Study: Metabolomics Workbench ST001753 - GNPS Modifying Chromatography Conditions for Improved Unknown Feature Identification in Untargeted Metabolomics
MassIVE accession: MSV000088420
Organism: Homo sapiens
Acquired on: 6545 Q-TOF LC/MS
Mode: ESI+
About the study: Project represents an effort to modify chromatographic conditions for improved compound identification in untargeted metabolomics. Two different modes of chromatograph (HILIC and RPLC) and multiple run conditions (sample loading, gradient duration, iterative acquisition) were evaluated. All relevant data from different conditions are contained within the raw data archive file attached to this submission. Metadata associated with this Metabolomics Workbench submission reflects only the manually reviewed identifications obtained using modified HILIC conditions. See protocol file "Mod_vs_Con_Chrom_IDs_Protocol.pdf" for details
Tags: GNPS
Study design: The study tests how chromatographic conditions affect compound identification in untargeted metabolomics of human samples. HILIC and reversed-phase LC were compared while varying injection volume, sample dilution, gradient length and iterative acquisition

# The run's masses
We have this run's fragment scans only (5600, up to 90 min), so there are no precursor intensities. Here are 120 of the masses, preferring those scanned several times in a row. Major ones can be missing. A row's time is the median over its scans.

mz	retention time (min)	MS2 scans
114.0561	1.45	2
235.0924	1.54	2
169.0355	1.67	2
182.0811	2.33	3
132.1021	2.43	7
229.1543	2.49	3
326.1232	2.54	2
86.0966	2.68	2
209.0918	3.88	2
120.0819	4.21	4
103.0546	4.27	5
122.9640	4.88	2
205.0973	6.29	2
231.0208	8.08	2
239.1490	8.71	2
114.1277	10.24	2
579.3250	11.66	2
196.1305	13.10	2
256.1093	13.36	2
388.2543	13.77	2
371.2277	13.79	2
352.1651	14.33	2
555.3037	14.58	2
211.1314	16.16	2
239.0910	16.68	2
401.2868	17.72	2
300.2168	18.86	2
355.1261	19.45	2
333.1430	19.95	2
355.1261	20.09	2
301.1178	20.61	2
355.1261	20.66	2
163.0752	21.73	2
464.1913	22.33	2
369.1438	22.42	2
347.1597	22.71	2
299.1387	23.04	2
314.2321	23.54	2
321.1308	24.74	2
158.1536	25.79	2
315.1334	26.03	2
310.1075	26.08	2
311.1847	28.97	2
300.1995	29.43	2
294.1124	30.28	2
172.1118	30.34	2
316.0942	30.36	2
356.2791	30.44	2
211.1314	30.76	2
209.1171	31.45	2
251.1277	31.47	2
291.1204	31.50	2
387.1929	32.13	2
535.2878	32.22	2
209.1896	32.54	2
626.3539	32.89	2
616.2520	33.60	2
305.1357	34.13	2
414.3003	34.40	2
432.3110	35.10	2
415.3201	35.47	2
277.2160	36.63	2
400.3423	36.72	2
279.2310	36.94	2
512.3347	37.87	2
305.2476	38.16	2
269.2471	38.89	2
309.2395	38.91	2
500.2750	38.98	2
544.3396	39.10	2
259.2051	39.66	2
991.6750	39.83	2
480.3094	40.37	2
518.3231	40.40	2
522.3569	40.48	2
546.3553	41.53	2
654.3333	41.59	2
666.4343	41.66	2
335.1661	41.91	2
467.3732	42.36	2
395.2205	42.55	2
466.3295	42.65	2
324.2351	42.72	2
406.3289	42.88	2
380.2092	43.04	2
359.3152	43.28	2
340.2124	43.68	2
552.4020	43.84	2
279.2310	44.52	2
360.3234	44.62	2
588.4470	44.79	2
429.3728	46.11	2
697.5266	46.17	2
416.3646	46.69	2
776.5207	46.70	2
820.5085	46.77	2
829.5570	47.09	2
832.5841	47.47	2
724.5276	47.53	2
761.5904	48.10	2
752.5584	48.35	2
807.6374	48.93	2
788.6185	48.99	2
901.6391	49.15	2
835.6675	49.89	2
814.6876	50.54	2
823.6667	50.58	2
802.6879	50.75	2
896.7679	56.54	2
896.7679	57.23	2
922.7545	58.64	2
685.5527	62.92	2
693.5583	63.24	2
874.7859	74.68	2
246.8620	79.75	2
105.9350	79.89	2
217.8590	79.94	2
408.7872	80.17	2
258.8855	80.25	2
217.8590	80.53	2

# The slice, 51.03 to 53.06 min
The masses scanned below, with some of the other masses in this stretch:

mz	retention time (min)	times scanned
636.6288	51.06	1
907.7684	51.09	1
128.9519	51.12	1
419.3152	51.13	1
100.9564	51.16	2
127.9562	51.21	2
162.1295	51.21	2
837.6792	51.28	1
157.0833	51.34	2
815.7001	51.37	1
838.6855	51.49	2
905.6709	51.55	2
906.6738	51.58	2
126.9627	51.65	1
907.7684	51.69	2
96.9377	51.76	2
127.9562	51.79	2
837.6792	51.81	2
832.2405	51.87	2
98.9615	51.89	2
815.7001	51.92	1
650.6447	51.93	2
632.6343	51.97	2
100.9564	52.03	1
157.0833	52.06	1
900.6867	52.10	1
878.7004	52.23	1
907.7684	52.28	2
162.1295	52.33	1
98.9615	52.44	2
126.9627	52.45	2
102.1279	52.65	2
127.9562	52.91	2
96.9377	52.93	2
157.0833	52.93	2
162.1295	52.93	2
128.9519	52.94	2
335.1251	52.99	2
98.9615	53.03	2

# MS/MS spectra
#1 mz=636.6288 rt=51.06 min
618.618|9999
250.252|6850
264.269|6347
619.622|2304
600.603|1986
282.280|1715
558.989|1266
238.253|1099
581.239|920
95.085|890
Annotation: Fragments are those of a ceramide. Mass fits Cer 41:1;O2, C41H81NO3, as [M+H]+.
Annotated peaks: 95.085 C7H11+ | 238.253 C16H32N+ | 250.252 C17H32N+ | 264.269 C18H34N+ | 282.280 C18H36NO+ | 600.603 C41H78NO+ | 618.618 C41H80NO2+

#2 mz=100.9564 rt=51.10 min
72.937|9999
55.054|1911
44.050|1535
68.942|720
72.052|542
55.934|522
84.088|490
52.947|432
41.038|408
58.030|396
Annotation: Reads as inorganic or metal-containing ion. Confidence 0.80.

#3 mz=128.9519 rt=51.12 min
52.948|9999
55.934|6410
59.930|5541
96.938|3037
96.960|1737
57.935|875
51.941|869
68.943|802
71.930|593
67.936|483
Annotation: Reads as inorganic or metal-containing ion. Confidence 0.80.

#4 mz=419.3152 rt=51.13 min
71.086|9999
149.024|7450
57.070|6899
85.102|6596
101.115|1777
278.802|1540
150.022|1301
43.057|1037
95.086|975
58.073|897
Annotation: Ranked ion formulas (unconfirmed): C26H43O4+ 0.54. The first would be C26H42O4 as [M+H]+. If C26H43O4+: fragments: 149.024 C8H5O3+, 95.086 C7H11+, 85.102 C6H13+, 71.086 C5H11+, 57.070 C4H9+. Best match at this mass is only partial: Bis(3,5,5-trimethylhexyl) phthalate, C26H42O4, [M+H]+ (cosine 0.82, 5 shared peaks).

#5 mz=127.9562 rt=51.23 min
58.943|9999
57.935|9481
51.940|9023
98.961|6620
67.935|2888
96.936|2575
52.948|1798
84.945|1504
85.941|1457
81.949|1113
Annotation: Reads as inorganic or metal-containing ion. Confidence 0.80.

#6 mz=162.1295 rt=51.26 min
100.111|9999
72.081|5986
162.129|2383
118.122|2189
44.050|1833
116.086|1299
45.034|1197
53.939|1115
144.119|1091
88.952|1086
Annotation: Neutral losses: H2O to 144.119. By mass alone: 100.111 C6H14N+, 72.081 C4H10N+, 44.050 C2H6N+. No formula scored well. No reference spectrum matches.

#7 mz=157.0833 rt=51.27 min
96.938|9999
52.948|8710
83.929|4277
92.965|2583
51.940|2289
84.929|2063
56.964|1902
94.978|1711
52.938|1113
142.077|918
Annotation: Reads as inorganic or metal-containing ion. Confidence 0.80.

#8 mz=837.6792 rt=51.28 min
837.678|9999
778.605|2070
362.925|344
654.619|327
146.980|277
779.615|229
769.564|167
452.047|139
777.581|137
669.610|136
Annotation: Ion C47H95N2NaO6P+, likely [M+Na]+ of C47H95N2O6P; structure open. Confidence 0.87.
Annotated peaks: 778.605 C44H86NNaO6P+ | 837.678 C47H95N2NaO6P+ precursor

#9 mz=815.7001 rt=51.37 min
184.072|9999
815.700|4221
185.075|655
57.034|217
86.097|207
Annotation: SM 42:1;O2, C47H95N2O6P, [M+H]+; sphingomyelin by its class-specific fragments. Only the total of carbons and double bonds is known.
Annotated peaks: 184.072 C5H15NO4P+ | 815.700 C47H96N2O6P+ precursor

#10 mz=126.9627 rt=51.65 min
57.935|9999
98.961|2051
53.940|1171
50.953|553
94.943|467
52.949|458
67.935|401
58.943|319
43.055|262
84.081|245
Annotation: Reads as inorganic or metal-containing ion. Confidence 0.80.

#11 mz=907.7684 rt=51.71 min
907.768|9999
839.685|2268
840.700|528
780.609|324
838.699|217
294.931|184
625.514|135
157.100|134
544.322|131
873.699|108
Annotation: Ion formula probably C57H104NaO6+. Another ion of the same compound would help confirm this.

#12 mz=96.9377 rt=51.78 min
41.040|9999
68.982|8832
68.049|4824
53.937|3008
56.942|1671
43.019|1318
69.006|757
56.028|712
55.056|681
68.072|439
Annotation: No formula scored well. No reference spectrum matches.

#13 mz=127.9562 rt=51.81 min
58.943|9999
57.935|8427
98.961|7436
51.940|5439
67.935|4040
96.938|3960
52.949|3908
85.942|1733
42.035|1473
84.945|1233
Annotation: Reads as inorganic or metal-containing ion. Confidence 0.80.

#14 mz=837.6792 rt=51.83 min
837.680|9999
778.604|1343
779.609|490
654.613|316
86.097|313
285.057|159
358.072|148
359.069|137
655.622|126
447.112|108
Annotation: Ion C47H95N2NaO6P+, likely [M+Na]+ of C47H95N2O6P; structure open. Confidence 0.87.
Annotated peaks: 86.097 C5H12N+ | 778.604 C44H86NNaO6P+ | 837.680 C47H95N2NaO6P+ precursor

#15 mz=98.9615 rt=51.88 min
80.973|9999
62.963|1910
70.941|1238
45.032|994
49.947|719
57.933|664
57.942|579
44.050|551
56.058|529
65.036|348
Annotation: Reads as inorganic or metal-containing ion. Confidence 0.80.

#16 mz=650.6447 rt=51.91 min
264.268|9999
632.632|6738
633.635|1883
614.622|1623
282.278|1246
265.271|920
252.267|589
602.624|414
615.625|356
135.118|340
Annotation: Fragments are those of a ceramide. Mass fits Cer 18:1;O2/24:0, C42H83NO3, as [M+H]+. Double-bond positions are not determined.
Annotated peaks: 252.267 C17H34N+ | 264.268 C18H34N+ | 282.278 C18H36NO+ | 602.624 C41H80NO+ | 614.622 C42H80NO+ | 632.632 C42H82NO2+

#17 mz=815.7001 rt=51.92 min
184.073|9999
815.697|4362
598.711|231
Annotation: [M+H]+ of SM 42:1;O2, C47H95N2O6P (rule-based lipid annotation). Only the total of carbons and double bonds is known.
Annotated peaks: 184.073 C5H15NO4P+ | 815.697 C47H96N2O6P+ precursor

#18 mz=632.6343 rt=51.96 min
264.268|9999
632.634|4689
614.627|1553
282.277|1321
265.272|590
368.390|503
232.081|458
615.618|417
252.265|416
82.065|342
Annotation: Elutes with scan 16, and the two masses fit one molecule, C42H83NO3, as [M+H]+ there and [M+H-H2O]+ here. That would make the ion C42H82NO2+.
Annotated peaks: 264.268 C18H34N+ | 282.277 C18H36NO+ | 368.390 C24H50NO+ | 614.627 C42H80NO+ | 632.634 C42H82NO2+ precursor

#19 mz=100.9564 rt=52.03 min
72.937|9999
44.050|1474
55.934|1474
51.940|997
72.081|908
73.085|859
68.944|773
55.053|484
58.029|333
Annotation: Reads as inorganic or metal-containing ion. Confidence 0.80.

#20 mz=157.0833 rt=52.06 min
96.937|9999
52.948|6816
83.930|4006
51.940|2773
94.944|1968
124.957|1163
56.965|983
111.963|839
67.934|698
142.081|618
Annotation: Reads as inorganic or metal-containing ion. Confidence 0.80.

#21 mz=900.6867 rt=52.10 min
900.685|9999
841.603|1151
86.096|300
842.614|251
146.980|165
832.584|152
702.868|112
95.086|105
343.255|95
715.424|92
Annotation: By mass alone: 95.086 C7H11+, 86.096 C5H12N+. Often a marker: 86.096 (leucine or isoleucine immonium); isomers are possible. No formula scored well. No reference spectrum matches.

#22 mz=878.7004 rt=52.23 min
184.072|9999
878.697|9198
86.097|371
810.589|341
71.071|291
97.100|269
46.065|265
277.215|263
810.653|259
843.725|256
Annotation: [M+H]+ of PC O-44:5, C52H96NO7P (rule-based lipid annotation). Only the total of carbons and double bonds is known.
Annotated peaks: 184.072 C5H15NO4P+ | 878.697 C52H97NO7P+ precursor

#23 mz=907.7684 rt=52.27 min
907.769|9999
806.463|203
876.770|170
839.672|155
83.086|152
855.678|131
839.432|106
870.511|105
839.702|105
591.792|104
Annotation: Ion formula probably C57H104NaO6+. Another ion of the same compound would help confirm this.

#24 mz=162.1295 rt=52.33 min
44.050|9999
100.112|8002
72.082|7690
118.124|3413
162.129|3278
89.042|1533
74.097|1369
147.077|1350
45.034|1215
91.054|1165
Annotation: By mass alone: 100.112 C6H14N+, 44.050 C2H6N+. No formula scored well. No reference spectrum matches.

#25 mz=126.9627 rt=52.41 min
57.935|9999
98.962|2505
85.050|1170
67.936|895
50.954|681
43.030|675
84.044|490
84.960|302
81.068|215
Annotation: Reads as inorganic or metal-containing ion. Confidence 0.80.

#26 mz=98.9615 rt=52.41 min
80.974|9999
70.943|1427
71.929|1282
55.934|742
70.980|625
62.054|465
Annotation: Reads as inorganic or metal-containing ion. Confidence 0.80.

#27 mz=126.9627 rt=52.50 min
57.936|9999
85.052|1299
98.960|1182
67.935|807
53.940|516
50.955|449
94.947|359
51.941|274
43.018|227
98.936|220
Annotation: Reads as inorganic or metal-containing ion. Confidence 0.80.

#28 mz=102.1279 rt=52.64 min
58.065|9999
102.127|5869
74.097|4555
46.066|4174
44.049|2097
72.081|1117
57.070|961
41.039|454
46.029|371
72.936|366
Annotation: [M+H]+ of C6H15N; a weak lead is Triethylamine, CCN(CC)CC or something close to it. Confidence 0.50. Class: Organonitrogen compounds.
Annotated peaks: 41.039 C3H5+ | 44.049 C2H6N+ | 46.066 C2H8N+ | 57.070 C4H9+ | 58.065 C3H8N+ | 72.081 C4H10N+ | 74.097 C4H12N+ | 102.127 C6H16N+ precursor
Structure candidates for C6H15N [M+H]+, most likely first: Triethylamine, CCN(CC)CC: 0.48 | not listed: 0.52

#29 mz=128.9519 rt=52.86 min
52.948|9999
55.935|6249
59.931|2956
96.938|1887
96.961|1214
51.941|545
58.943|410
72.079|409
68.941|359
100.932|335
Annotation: Reads as inorganic or metal-containing ion. Confidence 0.80.

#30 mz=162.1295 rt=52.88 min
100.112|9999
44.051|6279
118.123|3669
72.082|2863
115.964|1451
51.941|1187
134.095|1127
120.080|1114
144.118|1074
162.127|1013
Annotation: Neutral losses: H2O to 144.118. By mass alone: 100.112 C6H14N+, 44.051 C2H6N+. No formula scored well. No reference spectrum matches.

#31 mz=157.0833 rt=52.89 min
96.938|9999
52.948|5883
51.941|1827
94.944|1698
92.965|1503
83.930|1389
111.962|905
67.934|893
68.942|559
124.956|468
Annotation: Reads as inorganic or metal-containing ion. Confidence 0.80.

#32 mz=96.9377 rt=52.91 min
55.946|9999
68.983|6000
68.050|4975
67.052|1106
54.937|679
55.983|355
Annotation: Reads as inorganic or metal-containing ion. Confidence 0.80.

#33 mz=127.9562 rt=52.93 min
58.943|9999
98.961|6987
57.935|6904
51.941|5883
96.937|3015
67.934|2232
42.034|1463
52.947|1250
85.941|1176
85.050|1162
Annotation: Reads as inorganic or metal-containing ion. Confidence 0.80.

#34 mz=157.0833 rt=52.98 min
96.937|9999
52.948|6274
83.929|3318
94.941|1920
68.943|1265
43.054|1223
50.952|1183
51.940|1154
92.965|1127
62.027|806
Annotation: Reads as inorganic or metal-containing ion. Confidence 0.80.

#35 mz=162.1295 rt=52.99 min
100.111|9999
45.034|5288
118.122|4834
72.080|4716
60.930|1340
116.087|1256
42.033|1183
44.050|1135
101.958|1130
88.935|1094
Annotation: Neutral losses: C2H6O to 116.087. By mass alone: 100.111 C6H14N+, 72.080 C4H10N+, 44.050 C2H6N+. No formula scored well. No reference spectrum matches.

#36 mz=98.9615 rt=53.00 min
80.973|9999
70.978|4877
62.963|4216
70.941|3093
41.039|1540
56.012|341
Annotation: Reads as inorganic or metal-containing ion. Confidence 0.80.

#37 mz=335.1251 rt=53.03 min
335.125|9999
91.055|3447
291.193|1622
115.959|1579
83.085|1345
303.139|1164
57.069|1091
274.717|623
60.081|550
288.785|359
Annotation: [M+Na]+ of C19H20O4; a weak lead is Benzyl butyl phthalate, CCCCOC(=O)c1ccccc1C(=O)OCc1ccccc1 or something close to it.

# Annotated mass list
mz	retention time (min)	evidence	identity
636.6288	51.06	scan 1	Cer 41:1;O2, C41H81NO3 [M+H]+
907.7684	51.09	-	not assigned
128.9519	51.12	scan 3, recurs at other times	probably an inorganic or metal-containing ion (perhaps background, or a peak's tail)
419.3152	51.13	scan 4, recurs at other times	not assigned (perhaps background, or a peak's tail)
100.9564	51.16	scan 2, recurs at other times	probably an inorganic or metal-containing ion (perhaps background, or a peak's tail)
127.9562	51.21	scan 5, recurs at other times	probably an inorganic or metal-containing ion (perhaps background, or a peak's tail)
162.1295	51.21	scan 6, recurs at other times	not assigned (perhaps background, or a peak's tail)
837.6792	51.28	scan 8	probably C47H95N2O6P [M+Na]+
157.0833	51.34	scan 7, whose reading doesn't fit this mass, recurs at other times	not assigned (perhaps background, or a peak's tail)
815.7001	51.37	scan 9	SM 42:1;O2, C47H95N2O6P [M+H]+
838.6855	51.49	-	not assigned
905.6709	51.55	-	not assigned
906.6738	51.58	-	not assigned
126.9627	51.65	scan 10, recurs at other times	probably an inorganic or metal-containing ion (perhaps background, or a peak's tail)
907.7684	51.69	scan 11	tentatively C57H104NaO6+
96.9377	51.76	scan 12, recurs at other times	not assigned (perhaps background, or a peak's tail)
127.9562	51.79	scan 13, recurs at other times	probably an inorganic or metal-containing ion (perhaps background, or a peak's tail)
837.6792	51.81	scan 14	probably C47H95N2O6P [M+Na]+
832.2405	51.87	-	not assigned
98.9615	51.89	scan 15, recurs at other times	probably an inorganic or metal-containing ion (perhaps background, or a peak's tail)
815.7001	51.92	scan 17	SM 42:1;O2, C47H95N2O6P [M+H]+
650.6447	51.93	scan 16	Cer 18:1;O2/24:0, C42H83NO3 [M+H]+
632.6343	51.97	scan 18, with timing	probably [M+H-H2O]+ of the molecule that gives 650.6447 (Cer 18:1;O2/24:0)
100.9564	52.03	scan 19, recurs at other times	probably an inorganic or metal-containing ion (perhaps background, or a peak's tail)
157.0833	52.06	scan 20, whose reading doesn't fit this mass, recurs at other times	not assigned (perhaps background, or a peak's tail)
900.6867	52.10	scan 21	not assigned
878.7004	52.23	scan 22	PC O-44:5, C52H96NO7P [M+H]+
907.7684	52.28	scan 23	tentatively C57H104NaO6+
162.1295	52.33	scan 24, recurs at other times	not assigned (perhaps background, or a peak's tail)
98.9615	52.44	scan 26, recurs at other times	probably an inorganic or metal-containing ion (perhaps background, or a peak's tail)
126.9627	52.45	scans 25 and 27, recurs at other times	probably an inorganic or metal-containing ion (perhaps background, or a peak's tail)
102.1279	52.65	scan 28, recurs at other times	tentatively Triethylamine or an isomer, C6H15N [M+H]+, usually a lab contaminant (perhaps background, or a peak's tail)
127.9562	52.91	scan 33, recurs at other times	probably an inorganic or metal-containing ion (perhaps background, or a peak's tail)
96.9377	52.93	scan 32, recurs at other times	probably an inorganic or metal-containing ion (perhaps background, or a peak's tail)
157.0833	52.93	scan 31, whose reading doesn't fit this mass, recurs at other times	not assigned (perhaps background, or a peak's tail)
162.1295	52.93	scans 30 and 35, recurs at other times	not assigned (perhaps background, or a peak's tail)
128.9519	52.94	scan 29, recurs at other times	probably an inorganic or metal-containing ion (perhaps background, or a peak's tail)
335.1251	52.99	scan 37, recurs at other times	tentatively Benzyl butyl phthalate or an isomer, C19H20O4 [M+Na]+, usually a lab contaminant (perhaps background, or a peak's tail)
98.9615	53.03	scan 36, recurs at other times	probably an inorganic or metal-containing ion (perhaps background, or a peak's tail)

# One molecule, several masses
- At 51.93 min, 2 masses probably come from one molecule, Cer 18:1;O2/24:0 (C42H83NO3): 650.6447 [M+H]+ and 632.6343 [M+H-H2O]+.